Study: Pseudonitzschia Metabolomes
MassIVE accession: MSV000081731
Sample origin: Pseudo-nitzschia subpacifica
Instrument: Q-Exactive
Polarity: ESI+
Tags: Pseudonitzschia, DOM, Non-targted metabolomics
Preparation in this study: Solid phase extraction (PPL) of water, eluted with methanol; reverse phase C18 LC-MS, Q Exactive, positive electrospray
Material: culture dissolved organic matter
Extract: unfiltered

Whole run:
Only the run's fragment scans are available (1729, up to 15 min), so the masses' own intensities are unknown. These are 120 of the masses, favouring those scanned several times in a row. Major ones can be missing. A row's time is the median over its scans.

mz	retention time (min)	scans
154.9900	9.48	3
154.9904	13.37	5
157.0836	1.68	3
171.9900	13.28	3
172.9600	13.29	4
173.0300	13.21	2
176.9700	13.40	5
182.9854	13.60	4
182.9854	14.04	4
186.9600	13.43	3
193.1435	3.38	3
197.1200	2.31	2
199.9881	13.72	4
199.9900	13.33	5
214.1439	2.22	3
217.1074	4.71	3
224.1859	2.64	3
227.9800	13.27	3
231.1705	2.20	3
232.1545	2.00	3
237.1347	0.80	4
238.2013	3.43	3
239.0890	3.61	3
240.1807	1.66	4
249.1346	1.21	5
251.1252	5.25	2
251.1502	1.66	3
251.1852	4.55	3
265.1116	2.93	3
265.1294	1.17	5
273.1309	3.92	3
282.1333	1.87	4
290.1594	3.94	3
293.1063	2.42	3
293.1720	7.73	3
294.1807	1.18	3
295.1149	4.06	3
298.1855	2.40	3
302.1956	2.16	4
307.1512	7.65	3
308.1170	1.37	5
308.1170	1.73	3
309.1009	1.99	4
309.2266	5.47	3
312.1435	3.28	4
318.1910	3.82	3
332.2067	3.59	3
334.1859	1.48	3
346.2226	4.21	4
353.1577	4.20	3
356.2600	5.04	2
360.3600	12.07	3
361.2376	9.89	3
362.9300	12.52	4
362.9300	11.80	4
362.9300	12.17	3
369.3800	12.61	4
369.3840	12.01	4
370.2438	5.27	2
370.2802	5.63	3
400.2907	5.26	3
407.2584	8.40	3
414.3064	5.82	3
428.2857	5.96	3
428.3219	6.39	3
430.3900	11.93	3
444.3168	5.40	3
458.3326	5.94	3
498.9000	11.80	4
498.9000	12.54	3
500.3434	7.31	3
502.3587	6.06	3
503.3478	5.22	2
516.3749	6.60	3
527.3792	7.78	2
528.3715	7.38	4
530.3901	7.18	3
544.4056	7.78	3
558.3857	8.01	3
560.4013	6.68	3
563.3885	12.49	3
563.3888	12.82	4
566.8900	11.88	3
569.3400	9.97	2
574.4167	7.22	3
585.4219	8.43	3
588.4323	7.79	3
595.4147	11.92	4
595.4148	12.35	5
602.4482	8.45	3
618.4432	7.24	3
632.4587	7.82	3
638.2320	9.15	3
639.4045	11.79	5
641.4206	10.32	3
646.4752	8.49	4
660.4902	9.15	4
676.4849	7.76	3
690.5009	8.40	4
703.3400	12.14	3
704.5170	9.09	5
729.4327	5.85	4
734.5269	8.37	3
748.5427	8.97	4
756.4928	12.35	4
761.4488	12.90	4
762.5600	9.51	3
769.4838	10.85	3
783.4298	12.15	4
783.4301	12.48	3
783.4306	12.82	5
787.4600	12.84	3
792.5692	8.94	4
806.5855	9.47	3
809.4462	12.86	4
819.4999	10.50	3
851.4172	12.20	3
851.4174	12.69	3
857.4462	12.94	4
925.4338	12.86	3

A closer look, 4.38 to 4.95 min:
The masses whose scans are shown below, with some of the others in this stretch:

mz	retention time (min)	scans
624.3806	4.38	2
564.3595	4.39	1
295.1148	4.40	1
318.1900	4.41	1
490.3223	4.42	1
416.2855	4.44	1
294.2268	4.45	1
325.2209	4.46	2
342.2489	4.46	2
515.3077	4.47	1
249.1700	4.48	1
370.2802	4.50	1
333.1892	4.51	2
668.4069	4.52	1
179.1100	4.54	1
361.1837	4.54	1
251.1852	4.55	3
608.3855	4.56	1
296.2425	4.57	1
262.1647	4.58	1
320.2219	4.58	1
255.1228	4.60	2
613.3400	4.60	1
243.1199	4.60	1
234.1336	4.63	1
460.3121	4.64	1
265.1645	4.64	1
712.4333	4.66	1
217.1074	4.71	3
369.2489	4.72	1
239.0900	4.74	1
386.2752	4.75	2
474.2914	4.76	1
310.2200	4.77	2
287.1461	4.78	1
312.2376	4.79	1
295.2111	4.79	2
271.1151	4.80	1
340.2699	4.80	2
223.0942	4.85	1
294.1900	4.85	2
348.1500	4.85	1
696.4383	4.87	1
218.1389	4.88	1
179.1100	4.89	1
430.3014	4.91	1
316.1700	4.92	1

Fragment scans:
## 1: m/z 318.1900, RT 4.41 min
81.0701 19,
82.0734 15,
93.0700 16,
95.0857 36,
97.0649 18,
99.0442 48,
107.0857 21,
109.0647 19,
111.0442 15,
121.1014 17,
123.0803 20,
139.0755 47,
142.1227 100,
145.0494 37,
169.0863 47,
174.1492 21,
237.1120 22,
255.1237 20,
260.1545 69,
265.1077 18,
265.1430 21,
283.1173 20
Ion formula probably C15H28NO6+. A better scan would help confirm this.
Peak formulas, by exact mass: 81.0701 C6H9+; 93.0700 C7H9+; 95.0857 C7H11+; 97.0649 C6H9O+; 99.0442 C5H7O2+; 107.0857 C8H11+; 109.0647 C7H9O+; 111.0442 C6H7O2+; 121.1014 C9H13+; 123.0803 C8H11O+; 139.0755 C8H11O2+; 145.0494 C6H9O4+; 169.0863 C9H13O3+; 174.1492 C9H20NO2+; 237.1120 C13H17O4+; 255.1237 C13H19O5+; 265.1430 C15H21O4+

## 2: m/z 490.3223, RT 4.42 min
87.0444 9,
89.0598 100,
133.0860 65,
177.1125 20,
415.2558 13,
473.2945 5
Likely COCCOCCOCCOCCOCCOCCOCCOCCOCCOCCO (C21H44O11, [M+NH4]+).
Possible structures for C21H44O11 [M+NH4]+ (probability): COCCOCCOCCOCCOCCOCCOCCOCCOCCOCCO: 0.72; none of these: 0.28
Peak formulas, by exact mass: 87.0444 C4H7O2+; 89.0598 C4H9O2+; 133.0860 C6H13O3+; 177.1125 C8H17O4+; 473.2945 C21H45O11+

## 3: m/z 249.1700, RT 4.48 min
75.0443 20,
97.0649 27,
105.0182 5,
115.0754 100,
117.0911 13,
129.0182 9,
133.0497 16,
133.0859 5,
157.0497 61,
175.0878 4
Likely formula C12H24O5 ([M+H]+, ion C12H25O5+).
Peak formulas, by exact mass: 75.0443 C3H7O2+; 97.0649 C6H9O+; 105.0182 C3H5O4+; 115.0754 C6H11O2+; 117.0911 C6H13O2+; 133.0497 C5H9O4+; 133.0859 C6H13O3+

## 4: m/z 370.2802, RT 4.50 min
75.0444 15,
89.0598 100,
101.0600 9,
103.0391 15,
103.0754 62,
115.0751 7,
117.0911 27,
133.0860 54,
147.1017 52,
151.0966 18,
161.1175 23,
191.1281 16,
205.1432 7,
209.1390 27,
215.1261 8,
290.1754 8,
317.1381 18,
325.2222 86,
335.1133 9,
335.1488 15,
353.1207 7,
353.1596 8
Precursor loses C2H7N to 325.2222. Fragments with one fitting formula: 161.1175 C8H17O3+, 151.0966 C6H15O4+, 147.1017 C7H15O3+, 133.0860 C6H13O3+, 117.0911 C6H13O2+, 115.0751 C6H11O2+, 103.0754 C5H11O2+, 103.0391 C4H7O3+, 101.0600 C5H9O2+, 89.0598 C4H9O2+, 75.0444 C3H7O2+. Possible markers: 133.0860 (polyethylene glycol unit), 89.0598 (polyethylene glycol unit).

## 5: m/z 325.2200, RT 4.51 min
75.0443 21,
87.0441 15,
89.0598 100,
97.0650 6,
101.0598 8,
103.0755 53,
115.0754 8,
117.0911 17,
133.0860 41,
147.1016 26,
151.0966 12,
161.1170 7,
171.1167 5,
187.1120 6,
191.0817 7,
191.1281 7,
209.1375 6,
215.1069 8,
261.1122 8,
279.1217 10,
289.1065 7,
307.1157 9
Fragments with one fitting formula: 161.1170 C8H17O3+, 117.0911 C6H13O2+, 115.0754 C6H11O2+, 103.0755 C5H11O2+, 101.0598 C5H9O2+, 97.0650 C6H9O+, 89.0598 C4H9O2+, 87.0441 C4H7O2+, 75.0443 C3H7O2+. Possible markers: 89.0598 (polyethylene glycol unit).

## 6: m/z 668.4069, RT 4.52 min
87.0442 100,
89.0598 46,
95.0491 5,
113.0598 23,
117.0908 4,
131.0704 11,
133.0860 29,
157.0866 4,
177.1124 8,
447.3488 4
Fragments with one fitting formula: 133.0860 C6H13O3+, 131.0704 C6H11O3+, 113.0598 C6H9O2+, 95.0491 C6H7O+, 89.0598 C4H9O2+, 87.0442 C4H7O2+. Possible markers: 133.0860 (polyethylene glycol unit), 89.0598 (polyethylene glycol unit).

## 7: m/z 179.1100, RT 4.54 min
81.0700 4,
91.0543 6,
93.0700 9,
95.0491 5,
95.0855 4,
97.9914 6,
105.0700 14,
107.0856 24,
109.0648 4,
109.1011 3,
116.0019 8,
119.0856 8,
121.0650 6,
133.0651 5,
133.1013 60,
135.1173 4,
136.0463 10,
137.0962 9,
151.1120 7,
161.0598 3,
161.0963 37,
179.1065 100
No confident match or formula.

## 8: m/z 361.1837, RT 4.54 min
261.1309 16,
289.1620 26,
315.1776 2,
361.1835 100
Likely formula C15H30O8 ([M+Na]+, ion C15H30NaO8+). This ion alone may not settle the call.
Peak formulas, by exact mass: 261.1309 C10H22NaO6+; 289.1620 C12H26NaO6+; 315.1776 C14H28NaO6+; 361.1835 precursor

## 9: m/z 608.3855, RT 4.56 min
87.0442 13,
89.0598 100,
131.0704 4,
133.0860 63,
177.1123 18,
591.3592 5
Level 3: C26H54O14 | [M+NH4]+ | HO-PEG13-OH or isomer | OCCOCCOCCOCCOCCOCCOCCOCCOCCOCCOCCOCCOCCO.
Peak formulas, by exact mass: 87.0442 C4H7O2+; 89.0598 C4H9O2+; 133.0860 C6H13O3+; 177.1123 C8H17O4+

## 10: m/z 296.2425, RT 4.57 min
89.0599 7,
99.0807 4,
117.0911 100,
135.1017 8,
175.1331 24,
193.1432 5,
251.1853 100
[M+NH4]+ of C14H30O5; best candidate, uncertain: CCOCC(C)OCC(C)OCC(C)OCC(C)O.
Possible structures for C14H30O5 [M+NH4]+ (probability): CCOCC(C)OCC(C)OCC(C)OCC(C)O: 0.62; 2-[2-[2-(2-ethoxypropoxy)propoxy]propoxy]propan-1-ol, CCOC(C)COC(C)COC(C)COC(C)CO: 0.06; none of these: 0.32
Peak formulas, by exact mass: 89.0599 C4H9O2+; 99.0807 C6H11O+; 117.0911 C6H13O2+; 135.1017 C6H15O3+; 193.1432 C9H21O4+; 251.1853 C12H27O5+

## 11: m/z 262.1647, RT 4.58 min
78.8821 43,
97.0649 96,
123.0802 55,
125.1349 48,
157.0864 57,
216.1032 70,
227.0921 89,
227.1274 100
Ion formula probably C12H24NO5+.
Peak formulas, by exact mass: 97.0649 C6H9O+; 123.0802 C8H11O+; 157.0864 C8H13O3+; 227.1274 C12H19O4+

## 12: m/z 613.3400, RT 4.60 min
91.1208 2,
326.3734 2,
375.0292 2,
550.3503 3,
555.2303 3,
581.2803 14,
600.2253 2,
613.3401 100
Appears at about the same time as scan 9, and the two masses fit one molecule, C26H54O14, as [M+NH4]+ there and [M+Na]+ here. So this ion is probably C26H54NaO14+.

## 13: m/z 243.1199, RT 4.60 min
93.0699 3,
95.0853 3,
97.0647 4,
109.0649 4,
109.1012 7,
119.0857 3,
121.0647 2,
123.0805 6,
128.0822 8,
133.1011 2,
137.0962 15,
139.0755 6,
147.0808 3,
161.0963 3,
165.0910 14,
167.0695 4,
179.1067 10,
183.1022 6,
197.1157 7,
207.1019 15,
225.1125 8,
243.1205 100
Likely formula C10H20O5 ([M+Na]+, ion C10H20NaO5+). This ion alone may not settle the call.
Peak formulas, by exact mass: 93.0699 C7H9+; 95.0853 C7H11+; 97.0647 C6H9O+; 109.0649 C7H9O+; 109.1012 C8H13+; 119.0857 C9H11+; 121.0647 C8H9O+; 123.0805 C8H11O+; 133.1011 C10H13+; 137.0962 C9H13O+; 139.0755 C8H11O2+; 147.0808 C10H11O+; 165.0910 C10H13O2+; 183.1022 C10H15O3+; 197.1157 C9H18NaO3+; 243.1205 precursor

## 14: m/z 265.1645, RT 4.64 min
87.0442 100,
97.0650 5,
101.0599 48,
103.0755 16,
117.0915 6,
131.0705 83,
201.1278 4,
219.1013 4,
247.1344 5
Likely formula C12H24O6 ([M+H]+, ion C12H25O6+).
Peak formulas, by exact mass: 87.0442 C4H7O2+; 97.0650 C6H9O+; 101.0599 C5H9O2+; 103.0755 C5H11O2+; 117.0915 C6H13O2+; 131.0705 C6H11O3+

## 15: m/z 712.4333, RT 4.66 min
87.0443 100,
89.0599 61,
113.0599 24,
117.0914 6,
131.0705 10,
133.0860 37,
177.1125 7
Fragments with one fitting formula: 133.0860 C6H13O3+, 131.0705 C6H11O3+, 117.0914 C6H13O2+, 113.0599 C6H9O2+, 89.0599 C4H9O2+, 87.0443 C4H7O2+. Possible markers: 133.0860 (polyethylene glycol unit), 89.0599 (polyethylene glycol unit).

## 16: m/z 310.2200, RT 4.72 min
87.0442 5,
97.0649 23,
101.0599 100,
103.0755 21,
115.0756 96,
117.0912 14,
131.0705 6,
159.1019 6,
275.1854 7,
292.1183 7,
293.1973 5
Fragments with one fitting formula: 103.0755 C5H11O2+, 101.0599 C5H9O2+, 97.0649 C6H9O+.

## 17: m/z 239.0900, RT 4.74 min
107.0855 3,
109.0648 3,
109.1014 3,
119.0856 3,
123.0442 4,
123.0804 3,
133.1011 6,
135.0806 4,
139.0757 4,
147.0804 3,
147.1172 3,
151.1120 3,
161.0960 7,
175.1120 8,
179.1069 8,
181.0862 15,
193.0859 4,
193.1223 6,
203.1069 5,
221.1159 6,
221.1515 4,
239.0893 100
[M+Na]+ of C10H16O5; best candidate, uncertain: Lactone G (AA-DEG), O=C1CCCCC(=O)OCCOCCO1. This ion alone may not settle the call.
Peak formulas, by exact mass: 107.0855 C8H11+; 109.0648 C7H9O+; 109.1014 C8H13+; 119.0856 C9H11+; 123.0442 C7H7O2+; 123.0804 C8H11O+; 135.0806 C9H11O+; 139.0757 C8H11O2+; 147.0804 C10H11O+; 181.0862 C10H13O3+; 239.0893 precursor

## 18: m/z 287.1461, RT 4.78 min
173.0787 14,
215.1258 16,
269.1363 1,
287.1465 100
Likely formula C12H24O6 ([M+Na]+, ion C12H24NaO6+).
Peak formulas, by exact mass: 173.0787 C6H14NaO4+; 215.1258 C9H20NaO4+; 269.1363 C12H22NaO5+; 287.1465 precursor

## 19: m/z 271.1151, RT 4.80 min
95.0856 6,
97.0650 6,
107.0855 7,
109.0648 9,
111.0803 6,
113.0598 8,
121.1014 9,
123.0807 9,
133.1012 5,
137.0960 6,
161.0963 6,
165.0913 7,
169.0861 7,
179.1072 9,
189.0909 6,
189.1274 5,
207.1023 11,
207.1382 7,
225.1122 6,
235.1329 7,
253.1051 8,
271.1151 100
Ion formula C11H20NaO6+; adduct and structure open. This ion alone may not settle the call.
Peak formulas, by exact mass: 95.0856 C7H11+; 97.0650 C6H9O+; 107.0855 C8H11+; 109.0648 C7H9O+; 111.0803 C7H11O+; 113.0598 C6H9O2+; 121.1014 C9H13+; 123.0807 C8H11O+; 133.1012 C10H13+; 137.0960 C9H13O+; 165.0913 C10H13O2+; 169.0861 C9H13O3+; 179.1072 C11H15O2+; 253.1051 C11H18NaO5+; 271.1151 precursor

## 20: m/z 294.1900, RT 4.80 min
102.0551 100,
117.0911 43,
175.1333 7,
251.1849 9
Ion formula probably C13H28NO6+. A better scan would help confirm this.
Peak formulas, by exact mass: 117.0911 C6H13O2+; 175.1333 C9H19O3+; 251.1849 C12H27O5+

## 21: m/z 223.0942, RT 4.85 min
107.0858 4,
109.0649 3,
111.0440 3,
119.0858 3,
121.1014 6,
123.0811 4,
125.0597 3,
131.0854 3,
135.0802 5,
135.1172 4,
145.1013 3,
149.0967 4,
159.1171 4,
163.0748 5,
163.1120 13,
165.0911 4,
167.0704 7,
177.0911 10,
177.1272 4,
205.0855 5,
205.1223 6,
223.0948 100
Ion formula probably C10H16NaO4+.
Peak formulas, by exact mass: 107.0858 C8H11+; 109.0649 C7H9O+; 111.0440 C6H7O2+; 119.0858 C9H11+; 121.1014 C9H13+; 123.0811 C8H11O+; 125.0597 C7H9O2+; 131.0854 C10H11+; 135.0802 C9H11O+; 149.0967 C10H13O+; 163.0748 C10H11O2+; 165.0911 C10H13O2+; 167.0704 C9H11O3+; 223.0948 precursor

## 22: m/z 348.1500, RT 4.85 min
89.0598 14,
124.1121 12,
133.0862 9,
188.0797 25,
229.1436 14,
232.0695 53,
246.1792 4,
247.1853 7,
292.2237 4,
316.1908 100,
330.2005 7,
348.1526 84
Fragments with one fitting formula: 133.0862 C6H13O3+, 124.1121 C8H14N+, 89.0598 C4H9O2+.

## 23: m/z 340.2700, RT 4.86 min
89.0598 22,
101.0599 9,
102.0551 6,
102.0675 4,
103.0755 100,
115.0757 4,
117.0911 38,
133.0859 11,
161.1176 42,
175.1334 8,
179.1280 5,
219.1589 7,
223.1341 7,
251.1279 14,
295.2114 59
Ion formula probably C16H38NO6+.
Peak formulas, by exact mass: 89.0598 C4H9O2+; 101.0599 C5H9O2+; 103.0755 C5H11O2+; 115.0757 C6H11O2+; 117.0911 C6H13O2+; 133.0859 C6H13O3+; 161.1176 C8H17O3+; 175.1334 C9H19O3+; 179.1280 C8H19O4+; 295.2114 C14H31O6+

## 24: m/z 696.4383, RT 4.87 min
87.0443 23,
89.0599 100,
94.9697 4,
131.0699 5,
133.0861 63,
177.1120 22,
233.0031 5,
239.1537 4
Likely HO-PEG15-OH, OCCOCCOCCOCCOCCOCCOCCOCCOCCOCCOCCOCCOCCOCCOCCO (C30H62O16, [M+NH4]+).
Possible structures for C30H62O16 [M+NH4]+ (probability): HO-PEG15-OH, OCCOCCOCCOCCOCCOCCOCCOCCOCCOCCOCCOCCOCCOCCOCCO: 0.89; none of these: 0.11
Peak formulas, by exact mass: 87.0443 C4H7O2+; 89.0599 C4H9O2+; 131.0699 C6H11O3+; 133.0861 C6H13O3+; 177.1120 C8H17O4+

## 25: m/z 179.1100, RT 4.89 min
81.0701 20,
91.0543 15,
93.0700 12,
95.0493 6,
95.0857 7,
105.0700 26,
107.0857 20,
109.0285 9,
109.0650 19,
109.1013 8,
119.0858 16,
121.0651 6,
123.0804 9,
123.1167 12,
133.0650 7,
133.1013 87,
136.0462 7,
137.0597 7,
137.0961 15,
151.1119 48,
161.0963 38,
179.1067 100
Unassigned.

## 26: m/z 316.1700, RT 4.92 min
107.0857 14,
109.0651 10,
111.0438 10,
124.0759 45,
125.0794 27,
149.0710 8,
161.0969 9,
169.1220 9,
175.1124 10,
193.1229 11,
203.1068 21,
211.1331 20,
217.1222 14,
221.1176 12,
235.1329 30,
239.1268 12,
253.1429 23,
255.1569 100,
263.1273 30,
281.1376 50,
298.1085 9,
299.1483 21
Fragments with one fitting formula: 124.0759 C7H10NO+, 111.0438 C6H7O2+, 109.0651 C7H9O+, 107.0857 C8H11+.

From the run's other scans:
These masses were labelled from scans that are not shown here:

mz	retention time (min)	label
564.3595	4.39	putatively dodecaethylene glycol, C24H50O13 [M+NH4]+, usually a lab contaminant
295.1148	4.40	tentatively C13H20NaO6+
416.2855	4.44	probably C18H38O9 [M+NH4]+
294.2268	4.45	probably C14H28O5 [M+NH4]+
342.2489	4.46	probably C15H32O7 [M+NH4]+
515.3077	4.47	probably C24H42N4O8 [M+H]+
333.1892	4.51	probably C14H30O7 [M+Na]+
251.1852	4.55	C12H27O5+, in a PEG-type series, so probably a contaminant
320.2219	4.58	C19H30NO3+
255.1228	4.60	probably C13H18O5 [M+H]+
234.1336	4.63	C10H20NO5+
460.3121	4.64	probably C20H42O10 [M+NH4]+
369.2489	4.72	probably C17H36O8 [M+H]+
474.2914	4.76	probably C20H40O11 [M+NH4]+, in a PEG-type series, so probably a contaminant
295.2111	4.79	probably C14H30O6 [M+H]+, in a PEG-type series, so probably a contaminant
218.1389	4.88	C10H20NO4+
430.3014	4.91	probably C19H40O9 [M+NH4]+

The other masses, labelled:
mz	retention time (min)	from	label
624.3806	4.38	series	likely an ethoxylated polymer, one of a series 44.026 Da apart in neutral mass
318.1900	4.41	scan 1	tentatively C15H28NO6+
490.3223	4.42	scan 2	likely COCCOCCOCCOCCOCCOCCOCCOCCOCCOCCO, C21H44O11 [M+NH4]+, usually a lab contaminant
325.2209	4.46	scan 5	unknown
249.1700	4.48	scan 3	probably C12H24O5 [M+H]+
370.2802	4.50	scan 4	unknown
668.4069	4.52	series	likely an ethoxylated polymer, one of a series 44.026 Da apart in neutral mass
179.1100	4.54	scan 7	unknown
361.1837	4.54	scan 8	probably C15H30O8 [M+Na]+
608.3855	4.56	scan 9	tentatively HO-PEG13-OH or an isomer, C26H54O14 [M+NH4]+, usually a lab contaminant
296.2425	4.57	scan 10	tentatively CCOCC(C)OCC(C)OCC(C)OCC(C)O, C14H30O5 [M+NH4]+, usually a lab contaminant
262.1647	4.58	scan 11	tentatively C12H24NO5+
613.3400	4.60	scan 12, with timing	probably [M+Na]+ of the molecule that gives 608.3855 (tentatively HO-PEG13-OH or an isomer), usually a lab contaminant
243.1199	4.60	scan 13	probably C10H20O5 [M+Na]+
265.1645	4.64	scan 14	probably C12H24O6 [M+H]+
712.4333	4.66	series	likely an ethoxylated polymer, one of a series 44.026 Da apart in neutral mass
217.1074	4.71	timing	probably [M+H]+ of the molecule that gives 239.0900 (tentatively Lactone G (AA-DEG)), usually a lab contaminant
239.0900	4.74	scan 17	tentatively Lactone G (AA-DEG), C10H16O5 [M+Na]+, usually a lab contaminant
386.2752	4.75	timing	probably [M+NH4]+ of the molecule that gives 369.2489 (C17H36O8)
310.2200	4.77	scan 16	unknown
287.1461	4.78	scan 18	probably C12H24O6 [M+Na]+
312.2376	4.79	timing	probably [M+NH4]+ of the molecule that gives 295.2111 (C14H30O6), in a PEG-type series, so probably a contaminant
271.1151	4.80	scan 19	probably C11H20NaO6+
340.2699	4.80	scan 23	tentatively C16H38NO6+
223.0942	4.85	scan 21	tentatively C10H16NaO4+
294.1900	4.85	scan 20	tentatively C13H28NO6+
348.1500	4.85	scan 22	unknown
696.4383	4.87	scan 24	likely HO-PEG15-OH, C30H62O16 [M+NH4]+, usually a lab contaminant
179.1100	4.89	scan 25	unknown
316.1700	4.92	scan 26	unknown

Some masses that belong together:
- At 4.56 min, 2 masses probably come from one molecule, tentatively HO-PEG13-OH or an isomer (C26H54O14), usually a lab contaminant: 608.3855 [M+NH4]+ and 613.3400 [M+Na]+.
- At 4.72 min, 2 masses probably come from one molecule, C17H36O8: 369.2489 [M+H]+ and 386.2752 [M+NH4]+.
- At 4.74 min, 2 masses probably come from one molecule, tentatively Lactone G (AA-DEG) (C10H16O5), usually a lab contaminant: 239.0900 [M+Na]+ and 217.1074 [M+H]+.
- At 4.79 min, 2 masses probably come from one molecule, C14H30O6, in a PEG-type series, so probably a contaminant: 295.2111 [M+H]+ and 312.2376 [M+NH4]+.